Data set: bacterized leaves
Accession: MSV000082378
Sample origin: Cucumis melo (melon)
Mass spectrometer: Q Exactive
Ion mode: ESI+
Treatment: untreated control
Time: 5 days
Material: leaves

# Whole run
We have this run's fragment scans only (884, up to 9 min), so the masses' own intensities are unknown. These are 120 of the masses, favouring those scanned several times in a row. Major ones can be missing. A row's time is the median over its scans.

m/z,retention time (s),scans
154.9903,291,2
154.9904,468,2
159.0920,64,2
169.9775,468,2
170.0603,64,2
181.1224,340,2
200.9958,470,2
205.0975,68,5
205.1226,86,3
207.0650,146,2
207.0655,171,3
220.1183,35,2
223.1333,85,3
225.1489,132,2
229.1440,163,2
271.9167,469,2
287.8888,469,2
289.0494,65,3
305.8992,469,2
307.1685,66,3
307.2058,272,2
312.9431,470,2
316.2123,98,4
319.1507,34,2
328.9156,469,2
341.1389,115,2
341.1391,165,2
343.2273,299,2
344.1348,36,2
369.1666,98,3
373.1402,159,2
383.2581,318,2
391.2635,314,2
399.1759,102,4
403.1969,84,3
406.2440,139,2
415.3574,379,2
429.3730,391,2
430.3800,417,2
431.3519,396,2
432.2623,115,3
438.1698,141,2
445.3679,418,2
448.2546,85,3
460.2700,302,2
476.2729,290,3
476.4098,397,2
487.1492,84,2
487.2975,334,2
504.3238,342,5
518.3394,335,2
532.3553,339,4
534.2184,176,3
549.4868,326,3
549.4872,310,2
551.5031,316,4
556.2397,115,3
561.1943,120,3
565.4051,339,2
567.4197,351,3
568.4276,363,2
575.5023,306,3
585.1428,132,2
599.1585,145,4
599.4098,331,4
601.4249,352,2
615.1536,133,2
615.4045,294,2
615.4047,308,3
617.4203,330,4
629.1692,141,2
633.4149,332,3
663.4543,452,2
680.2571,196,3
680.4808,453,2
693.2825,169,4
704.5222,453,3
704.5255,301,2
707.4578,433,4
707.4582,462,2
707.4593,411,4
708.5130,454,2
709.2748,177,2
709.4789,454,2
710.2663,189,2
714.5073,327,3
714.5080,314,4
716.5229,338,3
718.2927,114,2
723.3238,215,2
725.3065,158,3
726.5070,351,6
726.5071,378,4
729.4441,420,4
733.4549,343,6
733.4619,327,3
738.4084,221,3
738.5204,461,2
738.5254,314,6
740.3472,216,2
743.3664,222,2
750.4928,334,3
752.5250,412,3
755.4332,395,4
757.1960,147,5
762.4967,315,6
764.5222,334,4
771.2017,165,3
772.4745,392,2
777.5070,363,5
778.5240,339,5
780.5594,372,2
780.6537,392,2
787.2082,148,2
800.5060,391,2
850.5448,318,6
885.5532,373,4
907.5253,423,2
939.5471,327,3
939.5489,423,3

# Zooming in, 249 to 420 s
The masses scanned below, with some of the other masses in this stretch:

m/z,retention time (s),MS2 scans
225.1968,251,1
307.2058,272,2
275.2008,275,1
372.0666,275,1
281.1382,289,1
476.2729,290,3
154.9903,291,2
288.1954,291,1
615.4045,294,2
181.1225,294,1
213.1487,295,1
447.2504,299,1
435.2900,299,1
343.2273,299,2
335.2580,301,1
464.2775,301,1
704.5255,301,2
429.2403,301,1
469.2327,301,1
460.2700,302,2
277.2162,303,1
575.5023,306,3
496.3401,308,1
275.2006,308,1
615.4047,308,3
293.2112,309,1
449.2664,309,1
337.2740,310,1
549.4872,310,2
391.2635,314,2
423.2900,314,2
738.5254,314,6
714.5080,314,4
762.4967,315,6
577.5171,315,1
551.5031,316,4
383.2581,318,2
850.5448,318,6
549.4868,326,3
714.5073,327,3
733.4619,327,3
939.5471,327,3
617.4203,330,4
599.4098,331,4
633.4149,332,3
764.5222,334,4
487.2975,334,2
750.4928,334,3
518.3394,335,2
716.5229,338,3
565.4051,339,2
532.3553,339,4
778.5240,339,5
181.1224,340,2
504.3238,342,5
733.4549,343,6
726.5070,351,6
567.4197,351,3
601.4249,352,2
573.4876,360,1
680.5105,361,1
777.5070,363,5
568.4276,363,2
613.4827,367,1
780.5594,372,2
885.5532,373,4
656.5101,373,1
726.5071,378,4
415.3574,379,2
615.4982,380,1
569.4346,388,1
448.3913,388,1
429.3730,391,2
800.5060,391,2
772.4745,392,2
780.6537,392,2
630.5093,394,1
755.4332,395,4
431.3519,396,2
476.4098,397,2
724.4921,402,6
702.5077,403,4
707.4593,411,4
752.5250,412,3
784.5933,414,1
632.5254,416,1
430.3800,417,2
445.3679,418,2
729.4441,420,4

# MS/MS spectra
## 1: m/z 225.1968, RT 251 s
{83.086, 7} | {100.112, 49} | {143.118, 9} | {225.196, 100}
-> C13H24N2O, seen as [M+H]+; assigned to Dicyclohexylurea, O=C(NC1CCCCC1)NC1CCCCC1. Class: Organic carbonic acids and derivatives.
Annotated peaks:
- 83.086 C6H11+ (*C1CCCCC1)
- 100.112 C6H14N+ (*NC1CCCCC1)
- 143.118 C7H15N2O+ (*NC(=O)NC1CCCCC1)
- 225.196 precursor
Candidates for C13H24N2O [M+H]+, with the chance of each:
- Dicyclohexylurea, O=C(NC1CCCCC1)NC1CCCCC1 (0.98)
- none of these (0.02)

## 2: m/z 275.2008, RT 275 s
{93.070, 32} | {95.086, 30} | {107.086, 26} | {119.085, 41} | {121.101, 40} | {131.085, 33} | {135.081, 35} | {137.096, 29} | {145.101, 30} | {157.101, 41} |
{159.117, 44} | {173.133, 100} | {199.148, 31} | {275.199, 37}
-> Composition C18H27O2+; not identified further. Class: Prenol lipids.
Annotated peaks:
- 93.070 C7H9+
- 95.086 C7H11+
- 107.086 C8H11+
- 119.085 C9H11+
- 121.101 C9H13+
- 131.085 C10H11+
- 135.081 C9H11O+
- 137.096 C9H13O+
- 145.101 C11H13+
- 157.101 C12H13+
- 159.117 C12H15+
- 173.133 C13H17+
- 199.148 C15H19+
- 275.199 precursor

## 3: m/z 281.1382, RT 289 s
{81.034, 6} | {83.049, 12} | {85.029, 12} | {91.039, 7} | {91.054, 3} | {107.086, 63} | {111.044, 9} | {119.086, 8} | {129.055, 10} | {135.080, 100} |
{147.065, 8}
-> Composition C15H21O5+; not identified further.
Annotated peaks:
- 81.034 C5H5O+
- 83.049 C5H7O+
- 85.029 C4H5O2+
- 91.039 C3H7O3+
- 107.086 C8H11+
- 111.044 C6H7O2+
- 119.086 C9H11+
- 129.055 C6H9O3+
- 135.080 C9H11O+
- 147.065 C6H11O4+
Candidates for C15H22O6 [M+H-H2O]+, with the chance of each:
- Cc1ccc(C2OC(CO)C(O)C(C(O)CO)O2)cc1C (0.09)
- Cc1ccc(C2OCC(O)C(C(O)C(O)CO)O2)c(C)c1 (0.05)
- none of these (0.86)

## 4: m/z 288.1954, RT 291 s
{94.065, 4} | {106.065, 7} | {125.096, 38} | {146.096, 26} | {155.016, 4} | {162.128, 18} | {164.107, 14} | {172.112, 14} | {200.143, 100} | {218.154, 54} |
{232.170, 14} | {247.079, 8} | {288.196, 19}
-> Composition C18H26NO2+; not identified further.
Annotated peaks:
- 106.065 C7H8N+
- 125.096 C8H13O+
- 146.096 C10H12N+
- 162.128 C11H16N+
- 164.107 C10H14NO+
- 172.112 C12H14N+
- 200.143 C14H18N+
- 218.154 C14H20NO+
- 232.170 C15H22NO+
- 288.196 precursor

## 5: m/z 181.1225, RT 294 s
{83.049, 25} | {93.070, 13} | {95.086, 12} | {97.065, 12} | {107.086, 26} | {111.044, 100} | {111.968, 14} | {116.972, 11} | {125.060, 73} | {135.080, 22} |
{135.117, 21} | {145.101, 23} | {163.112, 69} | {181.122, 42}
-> Composition C11H17O2+; not identified further.
Annotated peaks:
- 83.049 C5H7O+
- 93.070 C7H9+
- 95.086 C7H11+
- 97.065 C6H9O+
- 107.086 C8H11+
- 111.044 C6H7O2+
- 125.060 C7H9O2+
- 135.080 C9H11O+
- 135.117 C10H15+
- 145.101 C11H13+
- 163.112 C11H15O+
- 181.122 precursor

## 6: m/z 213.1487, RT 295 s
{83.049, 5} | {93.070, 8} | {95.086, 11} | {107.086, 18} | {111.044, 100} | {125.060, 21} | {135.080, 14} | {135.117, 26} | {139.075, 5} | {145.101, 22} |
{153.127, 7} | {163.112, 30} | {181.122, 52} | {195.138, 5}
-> Likely formula C12H20O3 ([M+H]+, ion C12H21O3+).
Annotated peaks:
- 83.049 C5H7O+
- 93.070 C7H9+
- 95.086 C7H11+
- 107.086 C8H11+
- 111.044 C6H7O2+
- 125.060 C7H9O2+
- 135.080 C9H11O+
- 135.117 C10H15+
- 139.075 C8H11O2+
- 145.101 C11H13+
- 153.127 C10H17O+
- 163.112 C11H15O+
- 181.122 C11H17O2+
- 195.138 C12H19O2+

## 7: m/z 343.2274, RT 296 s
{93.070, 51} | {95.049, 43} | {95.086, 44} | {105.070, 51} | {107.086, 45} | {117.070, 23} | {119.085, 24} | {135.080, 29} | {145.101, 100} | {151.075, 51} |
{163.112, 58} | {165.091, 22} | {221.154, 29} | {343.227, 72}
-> Composition C22H31O3+; not identified further.
Annotated peaks:
- 93.070 C7H9+
- 95.049 C6H7O+
- 95.086 C7H11+
- 105.070 C8H9+
- 107.086 C8H11+
- 117.070 C9H9+
- 119.085 C9H11+
- 135.080 C9H11O+
- 145.101 C11H13+
- 151.075 C9H11O2+
- 163.112 C11H15O+
- 165.091 C10H13O2+
- 221.154 C14H21O2+
- 343.227 precursor

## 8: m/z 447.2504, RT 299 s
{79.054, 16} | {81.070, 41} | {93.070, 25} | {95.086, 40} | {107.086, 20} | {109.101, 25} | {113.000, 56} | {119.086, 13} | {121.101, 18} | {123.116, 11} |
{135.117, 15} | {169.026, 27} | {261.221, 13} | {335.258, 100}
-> Likely formula C22H39O7P ([M+H]+, ion C22H40O7P+).
Annotated peaks:
- 79.054 C6H7+
- 81.070 C6H9+
- 93.070 C7H9+
- 95.086 C7H11+
- 107.086 C8H11+
- 109.101 C8H13+
- 113.000 CH6O4P+
- 119.086 C9H11+
- 121.101 C9H13+
- 123.116 C9H15+
- 135.117 C10H15+
- 169.026 C4H10O5P+
- 261.221 C18H29O+
- 335.258 C21H35O3+
Candidates for C22H39O7P [M+H]+, with the chance of each:
- CCC=CCC=CCC=CCCCCCCCC(=O)OCC(O)COP(=O)(O)OC (in silico) (0.11)
- CCC=CCC=CCC=CCCCCCCCC(=O)OC(CO)COP(=O)(O)OC (in silico) (0.04)
- none of these (0.85)

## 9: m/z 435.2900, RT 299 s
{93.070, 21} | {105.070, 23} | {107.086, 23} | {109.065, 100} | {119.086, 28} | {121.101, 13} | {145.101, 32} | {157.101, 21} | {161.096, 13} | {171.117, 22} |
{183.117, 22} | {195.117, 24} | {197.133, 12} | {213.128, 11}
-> Composition C29H39O3+; not identified further.
Annotated peaks:
- 93.070 C7H9+
- 105.070 C8H9+
- 107.086 C8H11+
- 109.065 C7H9O+
- 119.086 C9H11+
- 121.101 C9H13+
- 145.101 C11H13+
- 157.101 C12H13+
- 161.096 C11H13O+
- 171.117 C13H15+
- 183.117 C14H15+
- 195.117 C15H15+
- 197.133 C15H17+
- 213.128 C15H17O+

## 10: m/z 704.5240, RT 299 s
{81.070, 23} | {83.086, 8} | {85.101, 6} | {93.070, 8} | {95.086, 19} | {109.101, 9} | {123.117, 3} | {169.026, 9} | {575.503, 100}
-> Composition C38H75NO8P+; not identified further. Class: Glycerophospholipids.
Annotated peaks:
- 81.070 C6H9+
- 83.086 C6H11+
- 85.101 C6H13+
- 93.070 C7H9+
- 95.086 C7H11+
- 109.101 C8H13+
- 169.026 C4H10O5P+
- 575.503 C37H67O4+

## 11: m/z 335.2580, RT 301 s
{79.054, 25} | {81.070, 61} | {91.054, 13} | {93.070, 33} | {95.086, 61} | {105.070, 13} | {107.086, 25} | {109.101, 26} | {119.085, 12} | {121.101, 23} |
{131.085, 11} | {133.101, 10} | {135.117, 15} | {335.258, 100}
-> Composition C21H35O3+; not identified further. Possibly formed in the source.
Annotated peaks:
- 79.054 C6H7+
- 81.070 C6H9+
- 91.054 C7H7+
- 93.070 C7H9+
- 95.086 C7H11+
- 105.070 C8H9+
- 107.086 C8H11+
- 109.101 C8H13+
- 119.085 C9H11+
- 121.101 C9H13+
- 131.085 C10H11+
- 133.101 C10H13+
- 135.117 C10H15+
- 335.258 precursor

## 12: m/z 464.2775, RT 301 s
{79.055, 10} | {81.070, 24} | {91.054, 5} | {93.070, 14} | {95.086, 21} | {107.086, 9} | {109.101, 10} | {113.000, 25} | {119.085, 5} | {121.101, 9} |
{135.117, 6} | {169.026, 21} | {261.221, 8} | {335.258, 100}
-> Elutes with scan 8, and the two masses fit one molecule, C22H39O7P, as [M+H]+ there and [M+NH4]+ here. So this ion is probably C22H43NO7P+.
Annotated peaks:
- 79.055 C6H7+
- 81.070 C6H9+
- 91.054 C7H7+
- 93.070 C7H9+
- 95.086 C7H11+
- 107.086 C8H11+
- 109.101 C8H13+
- 113.000 CH6O4P+
- 119.085 C9H11+
- 121.101 C9H13+
- 135.117 C10H15+
- 169.026 C4H10O5P+
- 261.221 C18H29O+
- 335.258 C21H35O3+
Candidates for C22H39O7P [M+NH4]+, with the chance of each:
- CCC=CCC=CCC=CCCCCCCCC(=O)OCC(O)COP(=O)(O)OC (in silico) (0.16)
- CCC=CCC=CCC=CCCCCCCCC(=O)OC(CO)COP(=O)(O)OC (in silico) (0.03)
- none of these (0.81)

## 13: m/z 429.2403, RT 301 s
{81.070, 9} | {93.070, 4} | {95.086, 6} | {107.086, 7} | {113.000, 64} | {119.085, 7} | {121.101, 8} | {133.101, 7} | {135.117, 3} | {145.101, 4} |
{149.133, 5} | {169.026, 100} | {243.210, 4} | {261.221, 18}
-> Comes out with scan 8, and together they fit one molecule, C22H39O7P, as [M+H]+ there and [M+H-H2O]+ here. That would make the ion C22H38O6P+.
Annotated peaks:
- 81.070 C6H9+
- 95.086 C7H11+
- 107.086 C8H11+
- 113.000 CH6O4P+
- 119.085 C9H11+
- 121.101 C9H13+
- 133.101 C10H13+
- 149.133 C11H17+
- 169.026 C4H10O5P+
- 261.221 C18H29O+

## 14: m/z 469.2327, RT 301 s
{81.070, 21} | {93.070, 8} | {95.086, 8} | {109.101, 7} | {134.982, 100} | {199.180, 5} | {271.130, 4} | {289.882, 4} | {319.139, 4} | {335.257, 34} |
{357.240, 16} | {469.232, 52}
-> Appears at about the same time as scan 8, and together they fit one molecule, C22H39O7P, as [M+H]+ there and [M+Na]+ here. So this ion is probably C22H39NaO7P+.
Annotated peaks:
- 81.070 C6H9+
- 93.070 C7H9+
- 95.086 C7H11+
- 109.101 C8H13+
- 134.982 CH5NaO4P+
- 469.232 precursor

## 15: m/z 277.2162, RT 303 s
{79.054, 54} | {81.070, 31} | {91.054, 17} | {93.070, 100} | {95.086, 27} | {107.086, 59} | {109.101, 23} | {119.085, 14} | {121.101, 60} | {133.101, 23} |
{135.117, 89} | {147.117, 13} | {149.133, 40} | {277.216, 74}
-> Composition C18H29O2+; not identified further.
Annotated peaks:
- 79.054 C6H7+
- 81.070 C6H9+
- 91.054 C7H7+
- 93.070 C7H9+
- 95.086 C7H11+
- 107.086 C8H11+
- 109.101 C8H13+
- 119.085 C9H11+
- 121.101 C9H13+
- 133.101 C10H13+
- 135.117 C10H15+
- 147.117 C11H15+
- 149.133 C11H17+
- 277.216 precursor

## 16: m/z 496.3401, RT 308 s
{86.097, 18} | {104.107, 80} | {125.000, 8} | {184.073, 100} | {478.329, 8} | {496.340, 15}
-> Level 3: LPC 16:0 | C24H50NO7P | [M+H]+.
Annotated peaks:
- 86.097 C5H12N+
- 104.107 C5H14NO+
- 125.000 C2H6O4P+
- 184.073 C5H15NO4P+
- 478.329 C24H49NO6P+
- 496.340 precursor

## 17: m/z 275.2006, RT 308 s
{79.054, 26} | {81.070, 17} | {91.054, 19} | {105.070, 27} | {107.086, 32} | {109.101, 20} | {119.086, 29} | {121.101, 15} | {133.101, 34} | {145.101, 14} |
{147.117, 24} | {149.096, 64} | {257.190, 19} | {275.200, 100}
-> Composition C18H27O2+; not identified further. Class: Fatty Acyls.
Annotated peaks:
- 79.054 C6H7+
- 81.070 C6H9+
- 91.054 C7H7+
- 105.070 C8H9+
- 107.086 C8H11+
- 109.101 C8H13+
- 119.086 C9H11+
- 121.101 C9H13+
- 133.101 C10H13+
- 145.101 C11H13+
- 147.117 C11H15+
- 149.096 C10H13O+
- 257.190 C18H25O+
- 275.200 precursor

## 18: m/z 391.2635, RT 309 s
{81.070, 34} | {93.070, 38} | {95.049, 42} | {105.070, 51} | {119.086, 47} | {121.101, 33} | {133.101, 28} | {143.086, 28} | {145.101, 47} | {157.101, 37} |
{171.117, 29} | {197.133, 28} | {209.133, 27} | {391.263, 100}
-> Best ion formula, uncertain: C27H35O2+.
Annotated peaks:
- 81.070 C6H9+
- 93.070 C7H9+
- 95.049 C6H7O+
- 105.070 C8H9+
- 119.086 C9H11+
- 121.101 C9H13+
- 133.101 C10H13+
- 143.086 C11H11+
- 145.101 C11H13+
- 157.101 C12H13+
- 171.117 C13H15+
- 197.133 C15H17+
- 209.133 C16H17+
- 391.263 precursor

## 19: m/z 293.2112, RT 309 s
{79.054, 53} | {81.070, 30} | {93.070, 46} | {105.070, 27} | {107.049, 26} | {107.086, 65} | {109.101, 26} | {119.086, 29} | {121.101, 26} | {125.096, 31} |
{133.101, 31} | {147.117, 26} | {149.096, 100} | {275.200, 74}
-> Composition C18H29O3+; not identified further.
Annotated peaks:
- 79.054 C6H7+
- 81.070 C6H9+
- 93.070 C7H9+
- 105.070 C8H9+
- 107.049 C7H7O+
- 107.086 C8H11+
- 109.101 C8H13+
- 119.086 C9H11+
- 121.101 C9H13+
- 125.096 C8H13O+
- 133.101 C10H13+
- 147.117 C11H15+
- 149.096 C10H13O+
- 275.200 C18H27O2+

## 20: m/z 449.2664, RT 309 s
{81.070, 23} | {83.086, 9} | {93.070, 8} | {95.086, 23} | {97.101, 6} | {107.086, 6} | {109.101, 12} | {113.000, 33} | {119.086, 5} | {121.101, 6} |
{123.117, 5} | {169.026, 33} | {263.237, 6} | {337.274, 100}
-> Likely formula C22H41O7P ([M+H]+, ion C22H42O7P+). Class: Glycerophospholipids.
Annotated peaks:
- 81.070 C6H9+
- 83.086 C6H11+
- 93.070 C7H9+
- 95.086 C7H11+
- 97.101 C7H13+
- 107.086 C8H11+
- 109.101 C8H13+
- 113.000 CH6O4P+
- 119.086 C9H11+
- 121.101 C9H13+
- 123.117 C9H15+
- 169.026 C4H10O5P+
- 263.237 C18H31O+
- 337.274 C21H37O3+
Candidates for C22H41O7P [M+H]+, with the chance of each:
- CCCCCC=CCC=CCCCCCCCC(=O)OCC(O)COP(=O)(O)OC (0.44)
- CCCCCC=CCC=CCCCCCCCC(=O)OC(CO)COP(=O)(O)OC (in silico) (0.05)
- none of these (0.51)

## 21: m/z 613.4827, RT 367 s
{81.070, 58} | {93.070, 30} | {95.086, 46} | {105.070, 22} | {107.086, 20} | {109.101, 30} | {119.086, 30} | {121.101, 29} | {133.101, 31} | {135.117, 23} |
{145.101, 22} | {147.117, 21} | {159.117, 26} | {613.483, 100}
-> Likely formula C39H64O5 ([M+H]+, ion C39H65O5+).
Annotated peaks:
- 81.070 C6H9+
- 93.070 C7H9+
- 95.086 C7H11+
- 105.070 C8H9+
- 107.086 C8H11+
- 109.101 C8H13+
- 119.086 C9H11+
- 121.101 C9H13+
- 133.101 C10H13+
- 135.117 C10H15+
- 145.101 C11H13+
- 147.117 C11H15+
- 159.117 C12H15+
- 613.483 precursor

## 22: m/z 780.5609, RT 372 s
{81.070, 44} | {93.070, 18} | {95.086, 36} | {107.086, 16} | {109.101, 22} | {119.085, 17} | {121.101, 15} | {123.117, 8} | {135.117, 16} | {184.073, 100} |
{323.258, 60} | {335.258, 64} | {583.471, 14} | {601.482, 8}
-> Level 3: MGDG 17:2_18:3 | C44H74O10 | [M+NH4]+.
Annotated peaks:
- 81.070 C6H9+
- 93.070 C7H9+
- 95.086 C7H11+
- 107.086 C8H11+
- 109.101 C8H13+
- 119.085 C9H11+
- 121.101 C9H13+
- 123.117 C9H15+
- 135.117 C10H15+
- 323.258 C20H35O3+
- 335.258 C21H35O3+
- 583.471 C38H63O4+
- 601.482 C38H65O5+

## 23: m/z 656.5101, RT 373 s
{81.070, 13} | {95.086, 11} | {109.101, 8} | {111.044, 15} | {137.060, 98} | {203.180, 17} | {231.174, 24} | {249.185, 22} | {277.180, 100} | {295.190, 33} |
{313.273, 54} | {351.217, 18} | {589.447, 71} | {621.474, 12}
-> Likely formula C37H66O8 ([M+NH4]+, ion C37H70NO8+).
Annotated peaks:
- 81.070 C6H9+
- 95.086 C7H11+
- 109.101 C8H13+
- 111.044 C6H7O2+
- 137.060 C8H9O2+
- 203.180 C15H23+
- 231.174 C16H23O+
- 249.185 C16H25O2+
- 277.180 C17H25O3+
- 295.190 C17H27O4+
- 313.273 C19H37O3+
- 351.217 C20H31O5+
- 589.447 C36H61O6+
- 621.474 C37H65O7+

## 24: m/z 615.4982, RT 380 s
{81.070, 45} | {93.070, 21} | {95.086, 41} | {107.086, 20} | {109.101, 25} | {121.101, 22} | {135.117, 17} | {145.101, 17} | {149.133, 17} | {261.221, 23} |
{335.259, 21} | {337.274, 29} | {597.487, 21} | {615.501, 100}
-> Likely formula C39H66O5 ([M+H]+, ion C39H67O5+). Class: Glycerolipids.
Annotated peaks:
- 81.070 C6H9+
- 93.070 C7H9+
- 95.086 C7H11+
- 107.086 C8H11+
- 109.101 C8H13+
- 121.101 C9H13+
- 135.117 C10H15+
- 145.101 C11H13+
- 149.133 C11H17+
- 261.221 C18H29O+
- 335.259 C21H35O3+
- 337.274 C21H37O3+
- 597.487 C39H65O4+
- 615.501 precursor

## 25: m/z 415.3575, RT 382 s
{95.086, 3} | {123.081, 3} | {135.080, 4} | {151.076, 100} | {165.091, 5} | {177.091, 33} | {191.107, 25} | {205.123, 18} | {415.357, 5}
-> Best ion formula, uncertain: C28H47O2+.
Annotated peaks:
- 135.080 C9H11O+
- 151.076 C9H11O2+
- 165.091 C10H13O2+
- 177.091 C11H13O2+
- 191.107 C12H15O2+
- 205.123 C13H17O2+
- 415.357 precursor

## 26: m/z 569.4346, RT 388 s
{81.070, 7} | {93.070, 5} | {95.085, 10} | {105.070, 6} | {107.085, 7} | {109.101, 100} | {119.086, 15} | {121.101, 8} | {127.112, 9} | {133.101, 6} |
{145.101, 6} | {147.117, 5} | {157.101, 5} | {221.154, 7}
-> Composition C40H57O2+; not identified further.
Annotated peaks:
- 81.070 C6H9+
- 93.070 C7H9+
- 95.085 C7H11+
- 105.070 C8H9+
- 107.085 C8H11+
- 109.101 C8H13+
- 119.086 C9H11+
- 121.101 C9H13+
- 127.112 C8H15O+
- 133.101 C10H13+
- 145.101 C11H13+
- 147.117 C11H15+
- 157.101 C12H13+
- 221.154 C14H21O2+

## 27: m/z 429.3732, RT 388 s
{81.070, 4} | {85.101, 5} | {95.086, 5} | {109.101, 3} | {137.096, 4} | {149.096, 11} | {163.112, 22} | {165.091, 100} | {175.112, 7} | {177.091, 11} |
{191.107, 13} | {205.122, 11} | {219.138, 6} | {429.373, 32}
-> Composition C29H49O2+; not identified further. Class: Prenol lipids.
Annotated peaks:
- 81.070 C6H9+
- 85.101 C6H13+
- 95.086 C7H11+
- 149.096 C10H13O+
- 163.112 C11H15O+
- 165.091 C10H13O2+
- 175.112 C12H15O+
- 177.091 C11H13O2+
- 191.107 C12H15O2+
- 205.122 C13H17O2+
- 219.138 C14H19O2+
- 429.373 precursor

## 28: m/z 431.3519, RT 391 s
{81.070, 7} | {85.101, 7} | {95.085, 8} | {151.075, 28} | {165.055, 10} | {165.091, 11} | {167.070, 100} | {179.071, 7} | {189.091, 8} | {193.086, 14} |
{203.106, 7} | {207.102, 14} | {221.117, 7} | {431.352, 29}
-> Composition C28H47O3+; not identified further. Class: Prenol lipids.
Annotated peaks:
- 81.070 C6H9+
- 85.101 C6H13+
- 95.085 C7H11+
- 151.075 C9H11O2+
- 165.055 C9H9O3+
- 165.091 C10H13O2+
- 167.070 C9H11O3+
- 179.071 C10H11O3+
- 189.091 C12H13O2+
- 193.086 C11H13O3+
- 203.106 C13H15O2+
- 207.102 C12H15O3+
- 221.117 C13H17O3+
- 431.352 precursor

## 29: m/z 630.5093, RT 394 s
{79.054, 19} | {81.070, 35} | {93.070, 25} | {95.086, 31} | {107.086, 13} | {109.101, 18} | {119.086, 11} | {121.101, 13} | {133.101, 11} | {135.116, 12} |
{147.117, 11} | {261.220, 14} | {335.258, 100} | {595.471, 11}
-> Lipid: DG 18:3_18:3 (C39H64O5, [M+NH4]+).
Annotated peaks:
- 79.054 C6H7+
- 81.070 C6H9+
- 93.070 C7H9+
- 95.086 C7H11+
- 107.086 C8H11+
- 109.101 C8H13+
- 119.086 C9H11+
- 121.101 C9H13+
- 133.101 C10H13+
- 135.116 C10H15+
- 147.117 C11H15+
- 261.220 C18H29O+
- 335.258 C21H35O3+
- 595.471 C39H63O4+

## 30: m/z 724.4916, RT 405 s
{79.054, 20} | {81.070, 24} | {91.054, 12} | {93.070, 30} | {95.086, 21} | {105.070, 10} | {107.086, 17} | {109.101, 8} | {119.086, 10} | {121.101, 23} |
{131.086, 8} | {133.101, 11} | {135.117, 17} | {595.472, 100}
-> Composition C38H72NNaO8P+; not identified further. Another ion of the same compound would help confirm this.
Annotated peaks:
- 79.054 C6H7+
- 81.070 C6H9+
- 91.054 C7H7+
- 93.070 C7H9+
- 95.086 C7H11+
- 105.070 C8H9+
- 107.086 C8H11+
- 109.101 C8H13+
- 119.086 C9H11+
- 121.101 C9H13+
- 131.086 C10H11+
- 133.101 C10H13+
- 135.117 C10H15+

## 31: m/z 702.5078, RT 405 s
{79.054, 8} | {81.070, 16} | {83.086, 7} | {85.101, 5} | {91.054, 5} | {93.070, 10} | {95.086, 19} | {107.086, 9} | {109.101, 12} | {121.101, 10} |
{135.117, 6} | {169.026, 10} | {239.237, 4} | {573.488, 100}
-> Composition C38H73NO8P+; not identified further. Class: Glycerophospholipids.
Annotated peaks:
- 79.054 C6H7+
- 81.070 C6H9+
- 83.086 C6H11+
- 85.101 C6H13+
- 91.054 C7H7+
- 93.070 C7H9+
- 95.086 C7H11+
- 107.086 C8H11+
- 109.101 C8H13+
- 121.101 C9H13+
- 135.117 C10H15+
- 169.026 C4H10O5P+
- 573.488 C37H65O4+

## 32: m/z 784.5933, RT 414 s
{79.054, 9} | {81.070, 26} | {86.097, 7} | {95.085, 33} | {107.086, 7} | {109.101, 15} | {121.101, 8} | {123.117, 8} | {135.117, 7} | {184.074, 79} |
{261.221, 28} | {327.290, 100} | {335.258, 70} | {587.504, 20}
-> The fragments point to monogalactosyldiacylglycerol: MGDG 17:0_18:3, C44H78O10, [M+NH4]+. Chain lengths come from the fragments; sn-positions and double-bond positions are open.
Annotated peaks:
- 79.054 C6H7+
- 81.070 C6H9+
- 95.085 C7H11+
- 107.086 C8H11+
- 109.101 C8H13+
- 121.101 C9H13+
- 123.117 C9H15+
- 135.117 C10H15+
- 261.221 C18H29O+
- 327.290 C20H39O3+
- 335.258 C21H35O3+
- 587.504 C38H67O4+

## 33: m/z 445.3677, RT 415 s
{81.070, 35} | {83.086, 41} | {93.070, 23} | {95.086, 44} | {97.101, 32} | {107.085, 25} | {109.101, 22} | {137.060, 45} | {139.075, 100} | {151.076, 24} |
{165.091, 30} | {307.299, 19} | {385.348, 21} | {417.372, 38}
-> Composition C29H49O3+; not identified further.
Annotated peaks:
- 81.070 C6H9+
- 83.086 C6H11+
- 93.070 C7H9+
- 95.086 C7H11+
- 97.101 C7H13+
- 107.085 C8H11+
- 109.101 C8H13+
- 137.060 C8H9O2+
- 139.075 C8H11O2+
- 151.076 C9H11O2+
- 165.091 C10H13O2+
- 307.299 C21H39O+
- 385.348 C27H45O+
- 417.372 C28H49O2+

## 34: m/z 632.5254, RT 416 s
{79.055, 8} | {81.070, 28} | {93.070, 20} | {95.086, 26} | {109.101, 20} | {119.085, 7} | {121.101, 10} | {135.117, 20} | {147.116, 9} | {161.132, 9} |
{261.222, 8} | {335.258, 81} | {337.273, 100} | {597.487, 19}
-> diacylglycerol; DG 18:2_18:3; C39H66O5; [M+NH4]+.
Annotated peaks:
- 79.055 C6H7+
- 81.070 C6H9+
- 93.070 C7H9+
- 95.086 C7H11+
- 109.101 C8H13+
- 119.085 C9H11+
- 121.101 C9H13+
- 135.117 C10H15+
- 147.116 C11H15+
- 161.132 C12H17+
- 261.222 C18H29O+
- 335.258 C21H35O3+
- 337.273 C21H37O3+
- 597.487 C39H65O4+

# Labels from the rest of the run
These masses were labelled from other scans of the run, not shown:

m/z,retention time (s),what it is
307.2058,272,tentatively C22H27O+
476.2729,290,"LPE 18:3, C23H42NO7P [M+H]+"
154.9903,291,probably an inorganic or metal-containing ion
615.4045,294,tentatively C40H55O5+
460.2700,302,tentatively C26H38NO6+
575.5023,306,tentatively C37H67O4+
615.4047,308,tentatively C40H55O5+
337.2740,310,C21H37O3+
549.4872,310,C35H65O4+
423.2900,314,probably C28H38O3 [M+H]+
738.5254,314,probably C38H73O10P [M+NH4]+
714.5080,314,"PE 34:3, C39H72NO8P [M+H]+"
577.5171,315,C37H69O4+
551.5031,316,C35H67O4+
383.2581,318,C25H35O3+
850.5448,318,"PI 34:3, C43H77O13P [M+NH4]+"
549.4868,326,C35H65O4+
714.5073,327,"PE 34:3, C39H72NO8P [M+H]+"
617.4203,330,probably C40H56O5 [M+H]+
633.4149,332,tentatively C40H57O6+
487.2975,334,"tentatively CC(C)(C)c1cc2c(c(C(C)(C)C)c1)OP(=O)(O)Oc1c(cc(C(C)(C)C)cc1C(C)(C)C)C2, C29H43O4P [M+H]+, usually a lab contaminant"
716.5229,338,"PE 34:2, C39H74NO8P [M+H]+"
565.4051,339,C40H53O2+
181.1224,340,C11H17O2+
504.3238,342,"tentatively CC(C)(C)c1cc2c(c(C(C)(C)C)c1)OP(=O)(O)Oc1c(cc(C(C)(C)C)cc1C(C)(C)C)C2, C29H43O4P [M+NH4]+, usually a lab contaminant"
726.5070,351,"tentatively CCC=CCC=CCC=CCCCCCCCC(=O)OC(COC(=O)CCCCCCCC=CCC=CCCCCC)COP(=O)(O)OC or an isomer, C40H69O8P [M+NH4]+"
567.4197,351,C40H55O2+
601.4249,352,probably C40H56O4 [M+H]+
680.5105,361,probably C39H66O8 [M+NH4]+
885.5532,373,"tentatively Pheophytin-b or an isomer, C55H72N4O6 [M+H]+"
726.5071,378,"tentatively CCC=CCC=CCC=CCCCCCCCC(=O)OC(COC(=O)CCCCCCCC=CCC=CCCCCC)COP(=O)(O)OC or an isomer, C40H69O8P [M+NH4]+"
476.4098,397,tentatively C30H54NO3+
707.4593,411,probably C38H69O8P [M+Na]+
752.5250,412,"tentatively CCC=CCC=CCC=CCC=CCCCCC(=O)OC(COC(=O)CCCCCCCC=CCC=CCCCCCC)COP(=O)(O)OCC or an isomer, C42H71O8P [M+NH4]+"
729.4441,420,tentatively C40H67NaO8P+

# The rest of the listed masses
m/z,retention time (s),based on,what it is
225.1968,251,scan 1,"Dicyclohexylurea, C13H24N2O [M+H]+, usually a lab contaminant"
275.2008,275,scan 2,C18H27O2+
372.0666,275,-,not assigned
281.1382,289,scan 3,C15H21O5+
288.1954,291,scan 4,C18H26NO2+
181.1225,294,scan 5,C11H17O2+
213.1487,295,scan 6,probably C12H20O3 [M+H]+
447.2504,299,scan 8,probably C22H39O7P [M+H]+
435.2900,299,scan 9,C29H39O3+
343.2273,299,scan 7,C22H31O3+
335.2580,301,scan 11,C21H35O3+
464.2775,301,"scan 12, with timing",probably [M+NH4]+ of the molecule that gives 447.2504 (C22H39O7P)
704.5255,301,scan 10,C38H75NO8P+
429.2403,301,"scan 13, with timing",probably [M+H-H2O]+ of the molecule that gives 447.2504 (C22H39O7P)
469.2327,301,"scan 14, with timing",probably [M+Na]+ of the molecule that gives 447.2504 (C22H39O7P)
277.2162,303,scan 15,C18H29O2+
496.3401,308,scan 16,"LPC 16:0, C24H50NO7P [M+H]+"
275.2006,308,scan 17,C18H27O2+
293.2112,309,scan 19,C18H29O3+
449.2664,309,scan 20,probably C22H41O7P [M+H]+
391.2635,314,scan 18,tentatively C27H35O2+
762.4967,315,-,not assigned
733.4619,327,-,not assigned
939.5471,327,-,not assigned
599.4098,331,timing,probably [M+H-H2O]+ of the molecule that gives 617.4203 (C40H56O5)
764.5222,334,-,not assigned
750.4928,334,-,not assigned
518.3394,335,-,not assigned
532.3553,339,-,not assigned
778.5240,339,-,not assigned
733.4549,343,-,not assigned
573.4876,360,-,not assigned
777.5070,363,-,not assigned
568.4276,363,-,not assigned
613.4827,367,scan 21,probably C39H64O5 [M+H]+
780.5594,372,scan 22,"MGDG 17:2_18:3, C44H74O10 [M+NH4]+"
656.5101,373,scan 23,probably C37H66O8 [M+NH4]+
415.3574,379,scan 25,tentatively C28H47O2+
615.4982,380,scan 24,probably C39H66O5 [M+H]+
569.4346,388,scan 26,C40H57O2+
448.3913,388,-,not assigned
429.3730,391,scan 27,C29H49O2+
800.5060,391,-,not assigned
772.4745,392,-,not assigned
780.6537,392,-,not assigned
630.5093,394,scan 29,"DG 18:3_18:3, C39H64O5 [M+NH4]+"
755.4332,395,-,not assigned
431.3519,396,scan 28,C28H47O3+
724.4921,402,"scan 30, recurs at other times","probably C38H72NNaO8P+ (perhaps background, or a peak's tail)"
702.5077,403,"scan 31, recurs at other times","C38H73NO8P+ (perhaps background, or a peak's tail)"
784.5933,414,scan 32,"MGDG 17:0_18:3, C44H78O10 [M+NH4]+"
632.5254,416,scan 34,"DG 18:2_18:3, C39H66O5 [M+NH4]+"
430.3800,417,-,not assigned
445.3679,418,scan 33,C29H49O3+

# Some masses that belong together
- At 299 s, 4 masses probably come from one molecule, C22H39O7P: 447.2504 [M+H]+, 469.2327 [M+Na]+, 464.2775 [M+NH4]+ and 429.2403 [M+H-H2O]+.
- At 330 s, 2 masses probably come from one molecule, C40H56O5: 617.4203 [M+H]+ and 599.4098 [M+H-H2O]+.